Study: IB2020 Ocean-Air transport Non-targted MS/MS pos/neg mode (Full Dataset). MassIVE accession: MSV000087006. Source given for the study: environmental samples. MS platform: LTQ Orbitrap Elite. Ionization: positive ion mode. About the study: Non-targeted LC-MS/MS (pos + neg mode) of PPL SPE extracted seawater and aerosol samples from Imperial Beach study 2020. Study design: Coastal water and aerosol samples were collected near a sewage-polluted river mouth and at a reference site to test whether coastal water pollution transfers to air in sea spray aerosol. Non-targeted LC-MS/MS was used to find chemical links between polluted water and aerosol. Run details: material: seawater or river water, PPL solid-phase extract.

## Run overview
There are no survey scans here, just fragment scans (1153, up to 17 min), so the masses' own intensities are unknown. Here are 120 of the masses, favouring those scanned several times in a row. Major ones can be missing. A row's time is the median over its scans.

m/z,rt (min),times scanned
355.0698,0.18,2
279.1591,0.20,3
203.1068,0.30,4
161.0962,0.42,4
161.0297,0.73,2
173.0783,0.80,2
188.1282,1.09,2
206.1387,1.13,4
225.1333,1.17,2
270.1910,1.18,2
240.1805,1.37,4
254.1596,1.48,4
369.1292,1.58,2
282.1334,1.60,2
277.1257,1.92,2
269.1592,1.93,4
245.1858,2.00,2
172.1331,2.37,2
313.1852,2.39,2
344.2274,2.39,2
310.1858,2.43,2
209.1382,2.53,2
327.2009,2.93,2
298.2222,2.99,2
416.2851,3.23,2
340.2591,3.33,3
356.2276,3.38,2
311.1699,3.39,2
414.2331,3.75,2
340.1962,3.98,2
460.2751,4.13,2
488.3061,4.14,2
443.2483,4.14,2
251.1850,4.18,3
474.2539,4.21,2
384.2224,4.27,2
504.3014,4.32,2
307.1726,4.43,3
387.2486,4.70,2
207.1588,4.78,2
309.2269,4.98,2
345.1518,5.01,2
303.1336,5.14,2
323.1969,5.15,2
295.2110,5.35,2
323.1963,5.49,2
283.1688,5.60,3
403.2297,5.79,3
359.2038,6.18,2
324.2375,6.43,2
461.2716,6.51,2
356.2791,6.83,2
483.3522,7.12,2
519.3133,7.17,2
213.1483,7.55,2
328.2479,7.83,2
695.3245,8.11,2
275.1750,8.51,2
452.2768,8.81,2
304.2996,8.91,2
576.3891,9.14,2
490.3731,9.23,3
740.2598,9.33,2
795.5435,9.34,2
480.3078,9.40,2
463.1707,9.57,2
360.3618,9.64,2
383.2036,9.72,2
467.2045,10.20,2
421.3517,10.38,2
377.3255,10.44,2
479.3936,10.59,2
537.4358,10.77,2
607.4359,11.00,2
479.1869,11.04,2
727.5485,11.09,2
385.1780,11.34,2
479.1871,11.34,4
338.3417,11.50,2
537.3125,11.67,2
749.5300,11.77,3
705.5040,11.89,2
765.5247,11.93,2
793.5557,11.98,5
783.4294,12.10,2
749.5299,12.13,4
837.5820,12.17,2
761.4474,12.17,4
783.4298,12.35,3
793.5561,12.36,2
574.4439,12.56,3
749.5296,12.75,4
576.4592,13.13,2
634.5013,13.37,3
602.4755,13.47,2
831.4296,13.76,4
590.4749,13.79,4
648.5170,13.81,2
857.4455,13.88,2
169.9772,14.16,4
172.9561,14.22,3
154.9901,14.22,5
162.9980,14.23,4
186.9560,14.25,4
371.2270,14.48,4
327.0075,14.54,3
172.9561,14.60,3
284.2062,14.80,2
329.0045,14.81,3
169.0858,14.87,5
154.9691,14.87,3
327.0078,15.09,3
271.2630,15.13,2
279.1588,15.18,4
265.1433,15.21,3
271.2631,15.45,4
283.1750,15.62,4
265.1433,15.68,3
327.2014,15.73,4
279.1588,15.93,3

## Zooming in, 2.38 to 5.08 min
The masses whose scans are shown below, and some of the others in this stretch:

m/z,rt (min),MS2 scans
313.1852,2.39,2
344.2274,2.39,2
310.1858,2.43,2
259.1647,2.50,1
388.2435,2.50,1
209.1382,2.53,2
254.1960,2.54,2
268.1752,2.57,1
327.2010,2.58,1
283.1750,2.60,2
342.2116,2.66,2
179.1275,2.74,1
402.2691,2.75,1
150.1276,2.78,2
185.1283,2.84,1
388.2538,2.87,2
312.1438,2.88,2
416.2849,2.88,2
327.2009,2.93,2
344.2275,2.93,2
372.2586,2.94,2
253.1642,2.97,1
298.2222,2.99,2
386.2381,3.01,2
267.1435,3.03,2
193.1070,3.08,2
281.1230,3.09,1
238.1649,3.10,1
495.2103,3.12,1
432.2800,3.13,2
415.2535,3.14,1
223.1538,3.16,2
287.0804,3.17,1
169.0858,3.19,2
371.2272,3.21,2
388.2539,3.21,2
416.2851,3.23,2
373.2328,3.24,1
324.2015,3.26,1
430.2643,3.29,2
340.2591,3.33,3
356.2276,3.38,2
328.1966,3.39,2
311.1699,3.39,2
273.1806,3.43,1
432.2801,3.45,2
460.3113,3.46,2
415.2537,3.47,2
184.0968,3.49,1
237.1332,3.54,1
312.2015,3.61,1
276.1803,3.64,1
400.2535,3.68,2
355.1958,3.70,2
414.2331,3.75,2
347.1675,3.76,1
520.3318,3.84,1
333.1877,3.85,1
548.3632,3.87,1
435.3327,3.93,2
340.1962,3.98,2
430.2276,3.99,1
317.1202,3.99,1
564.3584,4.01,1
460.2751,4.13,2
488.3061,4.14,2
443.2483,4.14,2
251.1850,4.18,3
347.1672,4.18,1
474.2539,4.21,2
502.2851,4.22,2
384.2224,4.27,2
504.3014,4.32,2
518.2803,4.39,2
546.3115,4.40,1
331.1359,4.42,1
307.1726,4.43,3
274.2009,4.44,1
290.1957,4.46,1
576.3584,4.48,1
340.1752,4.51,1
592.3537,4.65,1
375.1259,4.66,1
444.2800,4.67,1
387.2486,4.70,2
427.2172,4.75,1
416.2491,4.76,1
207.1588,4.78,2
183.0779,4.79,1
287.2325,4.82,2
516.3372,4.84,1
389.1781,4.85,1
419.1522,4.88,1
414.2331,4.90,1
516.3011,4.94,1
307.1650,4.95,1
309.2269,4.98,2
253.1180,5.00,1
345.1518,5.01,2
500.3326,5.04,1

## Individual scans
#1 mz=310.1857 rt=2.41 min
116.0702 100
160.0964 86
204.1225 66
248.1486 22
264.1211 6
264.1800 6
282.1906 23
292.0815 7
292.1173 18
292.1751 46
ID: Likely formula C13H27NO7 ([M+H]+, ion C13H28NO7+). (p = 0.96).
Peak formulas, by exact mass:
- 116.0702 = C5H10NO2+
- 160.0964 = C7H14NO3+
- 204.1225 = C9H18NO4+
- 248.1486 = C11H22NO5+ loss of C2H6O2
- 264.1800 = C12H26NO5+ loss of CH2O2
- 282.1906 = C12H28NO6+ loss of CO
- 292.1751 = C13H26NO6+ loss of H2O

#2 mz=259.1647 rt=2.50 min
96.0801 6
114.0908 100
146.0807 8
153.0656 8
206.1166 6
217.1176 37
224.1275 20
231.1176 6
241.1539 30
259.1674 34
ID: Likely formula C12H22N2O4 ([M+H]+, ion C12H23N2O4+). (p = 0.92).
Peak formulas, by exact mass:
- 96.0801 = C6H10N+
- 114.0908 = C6H12NO+
- 146.0807 = C6H12NO3+
- 206.1166 = C12H16NO2+ loss of 2 H2O + NH3
- 217.1176 = C9H17N2O4+ loss of C3H6
- 224.1275 = C12H18NO3+ loss of H2O + NH3
- 241.1539 = C12H21N2O3+ loss of H2O

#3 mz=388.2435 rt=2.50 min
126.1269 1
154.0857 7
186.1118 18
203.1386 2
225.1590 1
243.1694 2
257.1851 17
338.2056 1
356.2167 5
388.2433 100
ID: The ion is C18H34N3O6+. (p = 0.99).
Peak formulas, by exact mass:
- 126.1269 = C8H16N+
- 154.0857 = C8H12NO2+
- 186.1118 = C9H16NO3+
- 203.1386 = C9H19N2O3+
- 225.1590 = C12H21N2O2+
- 243.1694 = C12H23N2O3+
- 257.1851 = C13H25N2O3+
- 338.2056 = C17H28N3O4+
- 356.2167 = C17H30N3O5+ loss of CH4O
- 388.2433 = C18H34N3O6+ precursor

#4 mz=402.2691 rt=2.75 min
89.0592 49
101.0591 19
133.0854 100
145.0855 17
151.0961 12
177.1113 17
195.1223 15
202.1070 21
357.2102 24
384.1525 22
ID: The ion is C17H40NO9+. (p = 0.90).
Peak formulas, by exact mass:
- 89.0592 = C4H9O2+
- 101.0591 = C5H9O2+
- 133.0854 = C6H13O3+
- 145.0855 = C7H13O3+
- 151.0961 = C6H15O4+
- 177.1113 = C8H17O4+
- 195.1223 = C8H19O5+
- 202.1070 = C9H16NO4+
- 357.2102 = C15H33O9+ loss of C2H7N

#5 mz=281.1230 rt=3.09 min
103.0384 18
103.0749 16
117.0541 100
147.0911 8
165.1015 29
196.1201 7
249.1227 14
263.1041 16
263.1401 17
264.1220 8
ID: Likely formula C11H20O8 ([M+H]+, ion C11H21O8+). (p = 0.91). Likely class: Carboxylic acids and derivatives. A better scan would help confirm this.
Peak formulas, by exact mass:
- 103.0384 = C4H7O3+
- 103.0749 = C5H11O2+
- 117.0541 = C5H9O3+
Candidates for C11H20O8 [M+H]+, with the chance of each:
- COC(=O)COCCOCCOCCOCC(=O)O (46%)
- other (54%)

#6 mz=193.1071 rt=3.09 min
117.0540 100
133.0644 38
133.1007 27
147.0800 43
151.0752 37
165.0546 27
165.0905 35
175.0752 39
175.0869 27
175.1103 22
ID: Small ions: 117.0540 C5H9O3+. Formula: undetermined. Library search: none.

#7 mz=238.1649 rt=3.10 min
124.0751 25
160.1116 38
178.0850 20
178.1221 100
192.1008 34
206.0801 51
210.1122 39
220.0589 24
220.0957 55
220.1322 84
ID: Formula: undetermined. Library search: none.

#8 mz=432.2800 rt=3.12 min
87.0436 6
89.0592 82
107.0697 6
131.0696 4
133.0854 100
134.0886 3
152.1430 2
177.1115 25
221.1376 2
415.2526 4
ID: Likely Nonaethylene glycol, OCCOCCOCCOCCOCCOCCOCCOCCOCCO (C18H38O10, [M+NH4]+). (p = 0.88). Likely class: Organooxygen compounds.
Peak formulas, by exact mass:
- 87.0436 = C4H7O2+
- 89.0592 = C4H9O2+ (*CCOCCO)
- 107.0697 = C4H11O3+ (*OCCOCCO)
- 133.0854 = C6H13O3+ (*CCOCCOCCO)
- 177.1115 = C8H17O4+ (*CCOCCOCCOCCO)
- 415.2526 = C18H39O10+ loss of NH3
Candidates for C18H38O10 [M+NH4]+, with the chance of each:
- Nonaethylene glycol, OCCOCCOCCOCCOCCOCCOCCOCCOCCO (88%)
- other (12%)

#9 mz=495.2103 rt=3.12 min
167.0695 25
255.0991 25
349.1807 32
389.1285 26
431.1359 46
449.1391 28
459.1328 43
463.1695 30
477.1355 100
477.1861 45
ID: Formula: undetermined. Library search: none.

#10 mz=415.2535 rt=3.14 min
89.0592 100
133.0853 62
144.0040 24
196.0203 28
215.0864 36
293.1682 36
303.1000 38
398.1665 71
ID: Comes out with scan 8, and together they fit one molecule, C18H38O10, as [M+NH4]+ there and [M+H]+ here. Likely Nonaethylene glycol, OCCOCCOCCOCCOCCOCCOCCOCCOCCO (C18H38O10, [M+H]+). (p = 0.82).
Peak formulas, by exact mass:
- 89.0592 = C4H9O2+ (*CCOCCO)
- 133.0853 = C6H13O3+ (*CCOCCOCCO)
- 144.0040 = C5H4O5+•
Candidates for C18H38O10 [M+H]+, with the chance of each:
- Nonaethylene glycol, OCCOCCOCCOCCOCCOCCOCCOCCOCCO (82%)
- other (18%)

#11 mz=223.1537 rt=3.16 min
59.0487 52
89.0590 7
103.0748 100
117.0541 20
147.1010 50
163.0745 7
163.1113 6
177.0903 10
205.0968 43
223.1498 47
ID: [M+H]+ of C10H22O5; a weak lead is Tetraglyme, COCCOCCOCCOCCOC or something close to it. (p = 0.62). Likely class: Organooxygen compounds.
Peak formulas, by exact mass:
- 59.0487 = C3H7O+
- 89.0590 = C4H9O2+
- 103.0748 = C5H11O2+
- 117.0541 = C5H9O3+
- 147.1010 = C7H15O3+ loss of C3H8O2
Candidates for C10H22O5 [M+H]+, with the chance of each:
- Tetraglyme, COCCOCCOCCOCCOC (25%)
- other (75%)

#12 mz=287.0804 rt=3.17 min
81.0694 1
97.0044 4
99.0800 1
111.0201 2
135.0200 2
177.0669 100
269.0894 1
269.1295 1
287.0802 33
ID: Likely CCC1(COP(C)(=O)OC)COP(C)(=O)OC1 (C9H20O6P2, [M+H]+). (p = 0.77). Likely class: Organooxygen compounds.
Peak formulas, by exact mass:
- 177.0669 = C7H14O3P+ (*CC1(CC)COP(C)(=O)OC1)
- 287.0802 = C9H21O6P2+ precursor
Candidates for C9H20O6P2 [M+H]+, with the chance of each:
- CCC1(COP(C)(=O)OC)COP(C)(=O)OC1 (77%)
- other (23%)

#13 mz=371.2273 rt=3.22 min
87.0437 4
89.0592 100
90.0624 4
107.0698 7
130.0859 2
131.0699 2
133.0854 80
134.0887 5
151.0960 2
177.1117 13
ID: Tentatively Octaethylene glycol, OCCOCCOCCOCCOCCOCCOCCOCCO (C16H34O9, [M+H]+). (p = 0.57). Likely class: Organooxygen compounds.
Peak formulas, by exact mass:
- 89.0592 = C4H9O2+
- 107.0698 = C4H11O3+
- 133.0854 = C6H13O3+
- 177.1117 = C8H17O4+
Candidates for C16H34O9 [M+H]+, with the chance of each:
- Octaethylene glycol, OCCOCCOCCOCCOCCOCCOCCOCCO (57%)
- other (43%)

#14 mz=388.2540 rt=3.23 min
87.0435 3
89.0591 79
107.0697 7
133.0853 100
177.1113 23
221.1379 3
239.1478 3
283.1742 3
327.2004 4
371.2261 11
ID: Appears at about the same time as scan 13, and the two masses fit one molecule, C16H34O9, as [M+H]+ there and [M+NH4]+ here. Best structure, with high confidence: Octaethylene glycol, OCCOCCOCCOCCOCCOCCOCCOCCO (C16H34O9, [M+NH4]+). (p = 0.90).
Peak formulas, by exact mass:
- 89.0591 = C4H9O2+ (*CCOCCO)
- 107.0697 = C4H11O3+ (*OCCOCCO)
- 133.0853 = C6H13O3+ (*CCOCCOCCO)
- 177.1113 = C8H17O4+ (*CCOCCOCCOCCO)
- 371.2261 = C16H35O9+ loss of NH3
Candidates for C16H34O9 [M+NH4]+, with the chance of each:
- Octaethylene glycol, OCCOCCOCCOCCOCCOCCOCCOCCO (90%)
- other (10%)

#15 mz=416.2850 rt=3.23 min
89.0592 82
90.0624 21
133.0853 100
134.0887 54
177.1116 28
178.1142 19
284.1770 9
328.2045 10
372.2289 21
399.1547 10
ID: Likely formula C18H38O9 ([M+NH4]+, ion C18H42NO9+). (p = 0.78). Likely class: Organooxygen compounds.
Peak formulas, by exact mass:
- 89.0592 = C4H9O2+
- 133.0853 = C6H13O3+
- 177.1116 = C8H17O4+
Candidates for C18H38O9 [M+NH4]+, with the chance of each:
- 3,6,9,12,15,18,21,24-octaoxahexacosan-1-ol, CCOCCOCCOCCOCCOCCOCCOCCOCCO (48%)
- OCCOCCOCCOCCCCOCCOCCOCCOCCO (6%)
- other (46%)

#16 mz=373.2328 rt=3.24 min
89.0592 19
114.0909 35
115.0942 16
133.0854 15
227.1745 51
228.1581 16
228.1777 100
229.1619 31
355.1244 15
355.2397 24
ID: Ion formula probably C18H33N2O6+. A better scan would help confirm this.

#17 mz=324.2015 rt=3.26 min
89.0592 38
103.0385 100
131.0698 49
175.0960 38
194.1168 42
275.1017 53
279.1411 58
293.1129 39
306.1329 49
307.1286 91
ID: Ion formula probably C14H30NO7+. This ion alone may not settle the call.

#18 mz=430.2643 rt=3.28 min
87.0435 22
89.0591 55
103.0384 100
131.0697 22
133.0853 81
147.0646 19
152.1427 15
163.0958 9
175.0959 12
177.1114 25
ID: Tentatively CCOC(=O)COCCOCCOCCOCCOCCOCCOCCO (C18H36O10, [M+NH4]+). (p = 0.68). Likely class: Carboxylic acids and derivatives.
Peak formulas, by exact mass:
- 87.0435 = C4H7O2+
- 89.0591 = C4H9O2+
- 103.0384 = C4H7O3+
- 131.0697 = C6H11O3+
- 133.0853 = C6H13O3+
- 147.0646 = C6H11O4+
- 152.1427 = C10H18N+
- 163.0958 = C7H15O4+
- 175.0959 = C8H15O4+
- 177.1114 = C8H17O4+
Candidates for C18H36O10 [M+NH4]+, with the chance of each:
- CCOC(=O)COCCOCCOCCOCCOCCOCCOCCO (68%)
- COC(=O)CCOCCOCCOCCOCCOCCOCCOCCO (5%)
- other (27%)

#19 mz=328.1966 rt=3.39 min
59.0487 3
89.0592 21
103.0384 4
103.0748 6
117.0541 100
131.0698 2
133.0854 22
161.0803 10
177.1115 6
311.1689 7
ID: Likely COC(=O)COCCOCCOCCOCCOCCO (C13H26O8, [M+NH4]+). (p = 0.73). Likely class: Carboxylic acids and derivatives.
Peak formulas, by exact mass:
- 89.0592 = C4H9O2+ (*CCOCCO)
- 103.0384 = C4H7O3+
- 103.0748 = C5H11O2+
- 117.0541 = C5H9O3+
- 133.0854 = C6H13O3+ (*CCOCCOCCO)
- 161.0803 = C7H13O4+
- 177.1115 = C8H17O4+ (*CCOCCOCCOCCO)
- 311.1689 = C13H27O8+ loss of NH3
Candidates for C13H26O8 [M+NH4]+, with the chance of each:
- COC(=O)COCCOCCOCCOCCOCCO (73%)
- other (27%)

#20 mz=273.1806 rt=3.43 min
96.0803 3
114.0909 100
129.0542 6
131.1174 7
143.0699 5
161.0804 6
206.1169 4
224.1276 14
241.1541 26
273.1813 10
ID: Likely formula C13H24N2O4 ([M+H]+, ion C13H25N2O4+). (p = 0.99). Likely class: Fatty Acyls.
Peak formulas, by exact mass:
- 114.0909 = C6H12NO+
- 129.0542 = C6H9O3+
- 131.1174 = C6H15N2O+
- 143.0699 = C7H11O3+
- 161.0804 = C7H13O4+
- 224.1276 = C12H18NO3+
- 241.1541 = C12H21N2O3+ loss of CH4O
- 273.1813 = C13H25N2O4+ precursor
Candidates for C13H24N2O4 [M+H]+, with the chance of each:
- NC(=O)CCCCCNC(=O)CCCCCC(=O)O (in silico) (7%)
- COC(=O)CCCCC(=O)NCCCCCC(N)=O (in silico) (5%)
- other (88%)

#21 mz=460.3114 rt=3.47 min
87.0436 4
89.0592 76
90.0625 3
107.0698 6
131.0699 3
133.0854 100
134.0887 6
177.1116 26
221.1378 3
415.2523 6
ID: Tentatively PEG-10EO, CCOCCOCCOCCOCCOCCOCCOCCOCCOCCO (C20H42O10, [M+NH4]+). (p = 0.55). Likely class: Organooxygen compounds.
Peak formulas, by exact mass:
- 89.0592 = C4H9O2+
- 107.0698 = C4H11O3+
- 133.0854 = C6H13O3+
- 177.1116 = C8H17O4+
- 415.2523 = C18H39O10+ loss of C2H7N
Candidates for C20H42O10 [M+NH4]+, with the chance of each:
- PEG-10EO, CCOCCOCCOCCOCCOCCOCCOCCOCCOCCO (55%)
- other (45%)

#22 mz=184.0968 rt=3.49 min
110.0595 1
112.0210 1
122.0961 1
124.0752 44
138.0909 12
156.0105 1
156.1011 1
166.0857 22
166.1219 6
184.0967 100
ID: The ion is C9H14NO3+. (p = 1.00).
Peak formulas, by exact mass:
- 124.0752 = C7H10NO+ loss of C2H4O2
- 138.0909 = C8H12NO+ loss of CH2O2
- 166.0857 = C9H12NO2+ loss of H2O
- 184.0967 = C9H14NO3+ precursor

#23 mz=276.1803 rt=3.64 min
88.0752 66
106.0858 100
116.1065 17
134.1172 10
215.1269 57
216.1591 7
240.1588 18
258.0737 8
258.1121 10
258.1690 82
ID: Likely formula C13H25NO5 ([M+H]+, ion C13H26NO5+). (p = 0.96).
Peak formulas, by exact mass:
- 88.0752 = C4H10NO+
- 106.0858 = C4H12NO2+
- 116.1065 = C6H14NO+
- 134.1172 = C6H16NO2+
- 215.1269 = C11H19O4+ loss of C2H7NO
- 216.1591 = C11H22NO3+ loss of C2H4O2
- 240.1588 = C13H22NO3+ loss of 2 H2O
- 258.1690 = C13H24NO4+ loss of H2O
Candidates for C13H25NO5 [M+H]+, with the chance of each:
- O=C(O)CCCCCCCC(=O)OCCNCCO (in silico) (19%)
- O=C(O)CCCCCCCC(=O)N(CCO)CCO (in silico) (5%)
- other (76%)

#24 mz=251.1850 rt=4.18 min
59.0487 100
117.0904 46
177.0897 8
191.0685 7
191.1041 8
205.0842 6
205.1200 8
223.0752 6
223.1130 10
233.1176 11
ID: Small ions: 117.0904 C6H13O2+, 59.0487 C3H7O+. Formula candidates: C12H27O5+ 0.44. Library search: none.

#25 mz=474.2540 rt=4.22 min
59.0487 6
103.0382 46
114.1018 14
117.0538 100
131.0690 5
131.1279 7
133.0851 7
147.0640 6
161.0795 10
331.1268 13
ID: Likely COC(=O)COCCOCCOCCOCCOCCOCCOCCOCC(=O)O (C19H36O12, [M+NH4]+). (p = 0.70). Likely class: Carboxylic acids and derivatives.
Peak formulas, by exact mass:
- 59.0487 = C3H7O+
- 103.0382 = C4H7O3+
- 117.0538 = C5H9O3+ (*CCOCC(=O)OC)
- 131.0690 = C6H11O3+
- 133.0851 = C6H13O3+
- 147.0640 = C6H11O4+
- 161.0795 = C7H13O4+ (*CCOCCOCC(=O)OC)
Candidates for C19H36O12 [M+NH4]+, with the chance of each:
- COC(=O)COCCOCCOCCOCCOCCOCCOCCOCC(=O)O (70%)
- other (30%)

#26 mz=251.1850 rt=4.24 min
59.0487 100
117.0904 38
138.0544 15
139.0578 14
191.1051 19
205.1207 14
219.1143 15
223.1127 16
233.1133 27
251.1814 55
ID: Likely formula C12H26O5 ([M+H]+, ion C12H27O5+).

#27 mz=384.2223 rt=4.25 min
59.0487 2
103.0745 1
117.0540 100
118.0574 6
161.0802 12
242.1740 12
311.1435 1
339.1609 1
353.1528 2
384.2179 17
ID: Tentatively CCOC(=O)CCOCCOCCOCCOCCOCC(=O)OC (C16H30O9, [M+NH4]+). (p = 0.65). Likely class: Carboxylic acids and derivatives.
Peak formulas, by exact mass:
- 117.0540 = C5H9O3+
- 161.0802 = C7H13O4+
- 242.1740 = C13H24NO3+
- 384.2179 = C16H34NO9+ precursor
Candidates for C16H30O9 [M+NH4]+, with the chance of each:
- CCOC(=O)CCOCCOCCOCCOCCOCC(=O)OC (65%)
- other (35%)

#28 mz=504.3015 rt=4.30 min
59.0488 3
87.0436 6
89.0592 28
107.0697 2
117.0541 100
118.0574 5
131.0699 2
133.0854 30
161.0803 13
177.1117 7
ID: Likely COC(=O)COCCOCCOCCOCCOCCOCCOCCOCCOCCO (C21H42O12, [M+NH4]+). (p = 0.79). Likely class: Carboxylic acids and derivatives.
Peak formulas, by exact mass:
- 87.0436 = C4H7O2+
- 89.0592 = C4H9O2+ (*CCOCCO)
- 117.0541 = C5H9O3+
- 133.0854 = C6H13O3+ (*CCOCCOCCO)
- 161.0803 = C7H13O4+
- 177.1117 = C8H17O4+ (*CCOCCOCCOCCO)
Candidates for C21H42O12 [M+NH4]+, with the chance of each:
- COC(=O)COCCOCCOCCOCCOCCOCCOCCOCCOCCO (79%)
- other (21%)

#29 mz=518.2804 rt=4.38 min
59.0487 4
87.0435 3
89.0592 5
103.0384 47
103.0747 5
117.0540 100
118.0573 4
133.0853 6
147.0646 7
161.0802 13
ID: Tentatively COC(=O)COCCOCCOCCOCCOCCOCCOCCOCCOCC(=O)O (C21H40O13, [M+NH4]+). (p = 0.67). Likely class: Carboxylic acids and derivatives.
Peak formulas, by exact mass:
- 59.0487 = C3H7O+
- 89.0592 = C4H9O2+
- 103.0384 = C4H7O3+
- 103.0747 = C5H11O2+
- 117.0540 = C5H9O3+
- 133.0853 = C6H13O3+
- 147.0646 = C6H11O4+
- 161.0802 = C7H13O4+
Candidates for C21H40O13 [M+NH4]+, with the chance of each:
- COC(=O)COCCOCCOCCOCCOCCOCCOCCOCCOCC(=O)O (67%)
- other (33%)

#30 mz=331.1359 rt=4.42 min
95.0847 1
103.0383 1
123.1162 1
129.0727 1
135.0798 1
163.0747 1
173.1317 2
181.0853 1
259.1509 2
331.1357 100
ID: Formula candidates: C19H23O3S+ 0.66; C13H24NaO8+ 0.27. Under C19H23O3S+: fragment formulas: 259.1509 C17H23S+, 181.0853 C10H13O3+, 173.1317 C13H17+, 163.0747 C10H11O2+, 135.0798 C9H11O+, 129.0727 C7H13S+, 123.1162 C9H15+, 103.0383 C4H7O3+, 95.0847 C7H11+. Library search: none.

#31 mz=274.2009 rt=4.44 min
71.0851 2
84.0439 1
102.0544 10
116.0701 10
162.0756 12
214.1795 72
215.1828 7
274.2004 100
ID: The ion is C14H28NO4+. (p = 1.00). Likely class: Carboxylic acids and derivatives.
Peak formulas, by exact mass:
- 102.0544 = C4H8NO2+
- 116.0701 = C5H10NO2+
- 162.0756 = C6H12NO4+
- 214.1795 = C12H24NO2+ loss of C2H4O2
- 274.2004 = C14H28NO4+ precursor

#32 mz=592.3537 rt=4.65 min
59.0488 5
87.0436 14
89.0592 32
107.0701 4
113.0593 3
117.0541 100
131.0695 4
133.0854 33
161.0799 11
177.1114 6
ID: Likely COC(=O)COCCOCCOCCOCCOCCOCCOCCOCCOCCOCCOCCO (C25H50O14, [M+NH4]+). (p = 0.73). Likely class: Carboxylic acids and derivatives.
Peak formulas, by exact mass:
- 59.0488 = C3H7O+
- 87.0436 = C4H7O2+
- 89.0592 = C4H9O2+ (*CCOCCO)
- 117.0541 = C5H9O3+
- 131.0695 = C6H11O3+
- 133.0854 = C6H13O3+ (*CCOCCOCCO)
- 161.0799 = C7H13O4+
- 177.1114 = C8H17O4+ (*CCOCCOCCOCCO)
Candidates for C25H50O14 [M+NH4]+, with the chance of each:
- COC(=O)COCCOCCOCCOCCOCCOCCOCCOCCOCCOCCOCCO (73%)
- other (27%)

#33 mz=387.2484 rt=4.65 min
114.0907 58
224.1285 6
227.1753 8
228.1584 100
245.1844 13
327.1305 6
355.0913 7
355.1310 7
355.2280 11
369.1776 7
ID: Likely formula C19H34N2O6 ([M+H]+, ion C19H35N2O6+). A better scan would help confirm this. (p = 0.93).
Peak formulas, by exact mass:
- 114.0907 = C6H12NO+
- 227.1753 = C12H23N2O2+
- 228.1584 = C12H22NO3+
- 245.1844 = C12H25N2O3+
Candidates for C19H34N2O6 [M+H]+, with the chance of each:
- COC(=O)CCCCCNC(=O)CCCCCNC(=O)CCCCC(=O)O (in silico) (15%)
- other (85%)

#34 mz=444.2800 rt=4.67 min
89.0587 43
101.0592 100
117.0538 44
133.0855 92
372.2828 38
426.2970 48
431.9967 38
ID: Likely formula C19H38O10 ([M+NH4]+, ion C19H42NO10+). (p = 0.93).
Peak formulas, by exact mass:
- 89.0587 = C4H9O2+
- 101.0592 = C5H9O2+
- 117.0538 = C5H9O3+
- 133.0855 = C6H13O3+
Candidates for C19H38O10 [M+NH4]+, with the chance of each:
- CCOC(=O)CCOCCOCCOCCOCCOCCOCCOCCO (51%)
- OCCOCCOCCOCCOCCOCCOCCOCCOCC1CO1 (4%)
- CCOCCOCCOCCOCCOCCOCCOCCOCC(=O)OC (4%)
- other (41%)

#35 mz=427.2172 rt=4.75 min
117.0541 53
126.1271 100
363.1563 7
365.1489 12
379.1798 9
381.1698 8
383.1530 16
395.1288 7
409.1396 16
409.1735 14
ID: Ion formula probably C18H35O11+. A better scan would help confirm this.

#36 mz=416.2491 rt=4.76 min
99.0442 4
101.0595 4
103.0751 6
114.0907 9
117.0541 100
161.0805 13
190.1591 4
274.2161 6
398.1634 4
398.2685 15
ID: Small ions: 161.0805 C7H13O4+, 117.0541 C5H9O3+, 114.0907 C6H12NO+, 103.0751 C5H11O2+. Formula candidates: C17H38NO10+ 0.21. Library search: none.

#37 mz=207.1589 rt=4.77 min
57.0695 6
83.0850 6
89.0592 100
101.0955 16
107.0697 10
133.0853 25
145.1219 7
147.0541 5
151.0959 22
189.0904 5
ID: Tentatively Triethylene glycol monobutyl ether, CCCCOCCOCCOCCO (C10H22O4, [M+H]+). (p = 0.64). Likely class: Organooxygen compounds.
Peak formulas, by exact mass:
- 57.0695 = C4H9+
- 83.0850 = C6H11+
- 89.0592 = C4H9O2+
- 101.0955 = C6H13O+
- 107.0697 = C4H11O3+
- 133.0853 = C6H13O3+ loss of C4H10O
- 145.1219 = C8H17O2+ loss of C2H6O2
- 151.0959 = C6H15O4+ loss of C4H8
Candidates for C10H22O4 [M+H]+, with the chance of each:
- Triethylene glycol monobutyl ether, CCCCOCCOCCOCCO (64%)
- other (36%)

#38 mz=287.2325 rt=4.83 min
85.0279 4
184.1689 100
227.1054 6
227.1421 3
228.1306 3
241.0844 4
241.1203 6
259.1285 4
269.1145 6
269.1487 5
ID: Ion formula probably C15H31N2O3+. A better scan would help confirm this. (p = 0.80).
Peak formulas, by exact mass:
- 85.0279 = C4H5O2+
- 184.1689 = C11H22NO+

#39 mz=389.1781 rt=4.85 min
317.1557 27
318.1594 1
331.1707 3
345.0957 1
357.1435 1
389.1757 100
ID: Likely formula C16H30O9 ([M+Na]+, ion C16H30NaO9+). (p = 0.96). Likely class: Carboxylic acids and derivatives.
Peak formulas, by exact mass:
- 317.1557 = C13H26NaO7+ loss of C3H4O2
- 331.1707 = C14H28NaO7+ loss of C2H2O2
- 389.1757 = C16H30NaO9+ precursor
Candidates for C16H30O9 [M+Na]+, with the chance of each:
- C=COCCOCCOCCOCCOCCOCCOCC(=O)O (15%)
- other (85%)

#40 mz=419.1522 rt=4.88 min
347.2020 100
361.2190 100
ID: Ion formula probably C16H28NaO11+. This ion alone may not settle the call.

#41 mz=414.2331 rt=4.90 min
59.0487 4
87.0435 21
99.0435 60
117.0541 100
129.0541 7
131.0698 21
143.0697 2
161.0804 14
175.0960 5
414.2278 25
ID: Likely formula C17H32O10 ([M+NH4]+, ion C17H36NO10+). (p = 0.98). Likely class: Carboxylic acids and derivatives.
Peak formulas, by exact mass:
- 87.0435 = C4H7O2+
- 99.0435 = C5H7O2+
- 117.0541 = C5H9O3+
- 129.0541 = C6H9O3+
- 131.0698 = C6H11O3+
- 161.0804 = C7H13O4+
- 175.0960 = C8H15O4+
- 414.2278 = C17H36NO10+ precursor
Candidates for C17H32O10 [M+NH4]+, with the chance of each:
- COC(=O)CCOCCOCCOCCOCCOCCOCCC(=O)O (22%)
- COC(=O)CCOCCOCCOCCOCCOCCOCC(=O)OC (10%)
- other (68%)

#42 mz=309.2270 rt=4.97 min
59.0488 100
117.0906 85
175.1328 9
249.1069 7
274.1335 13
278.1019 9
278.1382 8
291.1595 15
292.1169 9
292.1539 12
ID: Small ions: 117.0906 C6H13O2+, 59.0488 C3H7O+. Formula candidates: C15H33O6+ 0.48. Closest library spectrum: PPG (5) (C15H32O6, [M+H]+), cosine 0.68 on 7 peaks; too weak to name it.

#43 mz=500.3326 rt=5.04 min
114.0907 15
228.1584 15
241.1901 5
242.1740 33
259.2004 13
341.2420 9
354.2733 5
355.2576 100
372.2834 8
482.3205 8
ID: Likely formula C25H45N3O7 ([M+H]+, ion C25H46N3O7+). (p = 0.97). Likely class: Fatty Acyls.
Peak formulas, by exact mass:
- 114.0907 = C6H12NO+
- 228.1584 = C12H22NO3+
- 241.1901 = C13H25N2O2+
- 242.1740 = C13H24NO3+
- 259.2004 = C13H27N2O3+
- 341.2420 = C18H33N2O4+
- 354.2733 = C19H36N3O3+
- 355.2576 = C19H35N2O4+
- 372.2834 = C19H38N3O4+
- 482.3205 = C25H44N3O6+ loss of H2O

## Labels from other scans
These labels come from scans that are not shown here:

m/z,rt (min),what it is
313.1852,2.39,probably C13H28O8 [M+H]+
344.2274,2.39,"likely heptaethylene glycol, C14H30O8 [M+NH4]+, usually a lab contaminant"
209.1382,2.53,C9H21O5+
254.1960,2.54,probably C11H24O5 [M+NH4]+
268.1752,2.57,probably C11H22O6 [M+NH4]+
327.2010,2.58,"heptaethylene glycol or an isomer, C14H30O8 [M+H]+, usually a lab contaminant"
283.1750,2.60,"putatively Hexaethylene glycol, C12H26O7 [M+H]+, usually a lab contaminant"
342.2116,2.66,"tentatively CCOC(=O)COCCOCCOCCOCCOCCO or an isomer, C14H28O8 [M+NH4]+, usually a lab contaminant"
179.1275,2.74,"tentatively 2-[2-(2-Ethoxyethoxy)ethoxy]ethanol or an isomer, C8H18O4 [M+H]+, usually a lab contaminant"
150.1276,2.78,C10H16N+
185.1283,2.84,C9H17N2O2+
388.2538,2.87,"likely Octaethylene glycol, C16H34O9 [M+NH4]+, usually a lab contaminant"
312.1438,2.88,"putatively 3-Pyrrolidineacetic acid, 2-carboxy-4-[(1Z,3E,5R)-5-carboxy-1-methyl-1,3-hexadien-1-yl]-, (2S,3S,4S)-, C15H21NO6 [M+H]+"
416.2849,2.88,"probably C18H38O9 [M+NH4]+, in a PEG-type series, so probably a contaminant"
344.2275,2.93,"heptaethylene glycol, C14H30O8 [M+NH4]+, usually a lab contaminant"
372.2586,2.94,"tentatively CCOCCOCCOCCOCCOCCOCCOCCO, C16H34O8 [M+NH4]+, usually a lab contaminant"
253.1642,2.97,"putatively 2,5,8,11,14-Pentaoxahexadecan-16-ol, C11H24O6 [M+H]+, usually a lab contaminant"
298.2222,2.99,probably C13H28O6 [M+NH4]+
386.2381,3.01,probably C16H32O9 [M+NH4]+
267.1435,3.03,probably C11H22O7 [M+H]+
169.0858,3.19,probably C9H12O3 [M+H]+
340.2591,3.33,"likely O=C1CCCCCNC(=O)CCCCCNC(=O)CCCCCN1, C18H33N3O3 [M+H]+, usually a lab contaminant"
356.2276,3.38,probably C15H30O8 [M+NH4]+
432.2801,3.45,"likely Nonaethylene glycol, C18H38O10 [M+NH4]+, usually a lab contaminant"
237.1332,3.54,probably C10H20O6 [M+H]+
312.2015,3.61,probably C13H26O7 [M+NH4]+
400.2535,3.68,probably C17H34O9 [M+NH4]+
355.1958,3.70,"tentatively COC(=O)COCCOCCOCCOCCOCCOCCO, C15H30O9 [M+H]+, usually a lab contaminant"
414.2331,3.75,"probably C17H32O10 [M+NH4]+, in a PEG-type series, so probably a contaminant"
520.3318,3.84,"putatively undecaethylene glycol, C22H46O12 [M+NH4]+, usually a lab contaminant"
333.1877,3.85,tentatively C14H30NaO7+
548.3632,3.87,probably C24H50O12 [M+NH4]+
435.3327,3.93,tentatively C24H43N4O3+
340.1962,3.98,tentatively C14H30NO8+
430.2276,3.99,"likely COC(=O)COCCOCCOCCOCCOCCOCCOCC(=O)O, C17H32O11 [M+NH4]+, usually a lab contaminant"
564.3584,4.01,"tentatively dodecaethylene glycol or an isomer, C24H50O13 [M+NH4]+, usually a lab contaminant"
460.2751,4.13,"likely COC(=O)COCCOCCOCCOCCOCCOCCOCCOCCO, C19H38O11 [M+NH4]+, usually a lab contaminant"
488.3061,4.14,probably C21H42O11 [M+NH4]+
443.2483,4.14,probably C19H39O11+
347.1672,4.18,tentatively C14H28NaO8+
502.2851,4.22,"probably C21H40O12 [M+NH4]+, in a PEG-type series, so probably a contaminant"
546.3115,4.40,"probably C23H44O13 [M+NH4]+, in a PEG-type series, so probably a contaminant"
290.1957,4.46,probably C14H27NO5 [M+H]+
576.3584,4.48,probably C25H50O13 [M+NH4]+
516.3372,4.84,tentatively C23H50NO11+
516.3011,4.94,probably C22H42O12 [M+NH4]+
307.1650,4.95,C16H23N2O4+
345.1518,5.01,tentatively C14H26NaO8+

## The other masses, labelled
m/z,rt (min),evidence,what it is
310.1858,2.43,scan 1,probably C13H27NO7 [M+H]+
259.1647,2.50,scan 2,probably C12H22N2O4 [M+H]+
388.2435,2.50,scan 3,C18H34N3O6+
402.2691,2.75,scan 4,C17H40NO9+
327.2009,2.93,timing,"probably [M+H]+ of the molecule that gives 344.2275 (heptaethylene glycol), usually a lab contaminant"
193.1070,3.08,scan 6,unknown
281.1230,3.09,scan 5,probably C11H20O8 [M+H]+
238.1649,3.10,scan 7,unknown
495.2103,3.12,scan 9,unknown
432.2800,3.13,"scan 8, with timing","probably [M+NH4]+ of the molecule that gives 415.2535 (likely Nonaethylene glycol), usually a lab contaminant"
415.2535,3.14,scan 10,"likely Nonaethylene glycol, C18H38O10 [M+H]+, usually a lab contaminant"
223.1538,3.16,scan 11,"tentatively Tetraglyme or an isomer, C10H22O5 [M+H]+, usually a lab contaminant"
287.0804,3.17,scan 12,"likely CCC1(COP(C)(=O)OC)COP(C)(=O)OC1, C9H20O6P2 [M+H]+, usually a lab contaminant"
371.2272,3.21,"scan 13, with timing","probably [M+H]+ of the molecule that gives 388.2539 (Octaethylene glycol), usually a lab contaminant"
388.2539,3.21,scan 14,"Octaethylene glycol, C16H34O9 [M+NH4]+, usually a lab contaminant"
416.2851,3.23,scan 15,"probably C18H38O9 [M+NH4]+, in a PEG-type series, so probably a contaminant"
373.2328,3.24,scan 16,tentatively C18H33N2O6+
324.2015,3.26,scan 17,tentatively C14H30NO7+
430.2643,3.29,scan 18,"tentatively CCOC(=O)COCCOCCOCCOCCOCCOCCOCCO, C18H36O10 [M+NH4]+, usually a lab contaminant"
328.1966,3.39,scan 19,"likely COC(=O)COCCOCCOCCOCCOCCO, C13H26O8 [M+NH4]+, usually a lab contaminant"
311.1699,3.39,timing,"probably [M+H]+ of the molecule that gives 328.1966 (likely COC(=O)COCCOCCOCCOCCOCCO), usually a lab contaminant"
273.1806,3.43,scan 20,probably C13H24N2O4 [M+H]+
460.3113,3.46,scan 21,"tentatively PEG-10EO, C20H42O10 [M+NH4]+, usually a lab contaminant"
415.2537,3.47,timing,"probably [M+H]+ of the molecule that gives 432.2801 (likely Nonaethylene glycol), usually a lab contaminant"
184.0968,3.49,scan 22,C9H14NO3+
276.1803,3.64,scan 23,probably C13H25NO5 [M+H]+
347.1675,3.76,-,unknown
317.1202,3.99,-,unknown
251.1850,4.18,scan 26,probably C12H26O5 [M+H]+
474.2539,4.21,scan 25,"likely COC(=O)COCCOCCOCCOCCOCCOCCOCCOCC(=O)O, C19H36O12 [M+NH4]+, usually a lab contaminant"
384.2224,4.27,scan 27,"tentatively CCOC(=O)CCOCCOCCOCCOCCOCC(=O)OC, C16H30O9 [M+NH4]+, usually a lab contaminant"
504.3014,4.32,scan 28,"likely COC(=O)COCCOCCOCCOCCOCCOCCOCCOCCOCCO, C21H42O12 [M+NH4]+, usually a lab contaminant"
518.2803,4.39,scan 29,"tentatively COC(=O)COCCOCCOCCOCCOCCOCCOCCOCCOCC(=O)O, C21H40O13 [M+NH4]+, usually a lab contaminant"
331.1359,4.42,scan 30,unknown
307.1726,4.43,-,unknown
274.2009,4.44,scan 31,C14H28NO4+
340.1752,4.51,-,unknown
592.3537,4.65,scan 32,"likely COC(=O)COCCOCCOCCOCCOCCOCCOCCOCCOCCOCCOCCO, C25H50O14 [M+NH4]+, usually a lab contaminant"
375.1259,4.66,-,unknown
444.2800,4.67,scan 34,probably C19H38O10 [M+NH4]+
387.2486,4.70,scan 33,probably C19H34N2O6 [M+H]+
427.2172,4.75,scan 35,tentatively C18H35O11+
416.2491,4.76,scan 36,unknown
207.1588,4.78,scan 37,"tentatively Triethylene glycol monobutyl ether, C10H22O4 [M+H]+, usually a lab contaminant"
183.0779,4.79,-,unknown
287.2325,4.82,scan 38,tentatively C15H31N2O3+
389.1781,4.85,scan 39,probably C16H30O9 [M+Na]+
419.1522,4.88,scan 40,tentatively C16H28NaO11+
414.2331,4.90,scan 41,probably C17H32O10 [M+NH4]+
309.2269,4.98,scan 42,unknown
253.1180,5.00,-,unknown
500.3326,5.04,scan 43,probably C25H45N3O7 [M+H]+

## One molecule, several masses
- At 2.93 min, 2 masses probably come from one molecule, heptaethylene glycol (C14H30O8), usually a lab contaminant: 344.2275 [M+NH4]+ and 327.2009 [M+H]+.
- At 3.14 min, 2 masses probably come from one molecule, likely Nonaethylene glycol (C18H38O10), usually a lab contaminant: 415.2535 [M+H]+ and 432.2800 [M+NH4]+.
- At 3.21 min, 2 masses probably come from one molecule, Octaethylene glycol (C16H34O9), usually a lab contaminant: 388.2539 [M+NH4]+ and 371.2272 [M+H]+.
- At 3.39 min, 2 masses probably come from one molecule, likely COC(=O)COCCOCCOCCOCCOCCO (C13H26O8), usually a lab contaminant: 328.1966 [M+NH4]+ and 311.1699 [M+H]+.
- At 3.45 min, 2 masses probably come from one molecule, likely Nonaethylene glycol (C18H38O10), usually a lab contaminant: 432.2801 [M+NH4]+ and 415.2537 [M+H]+.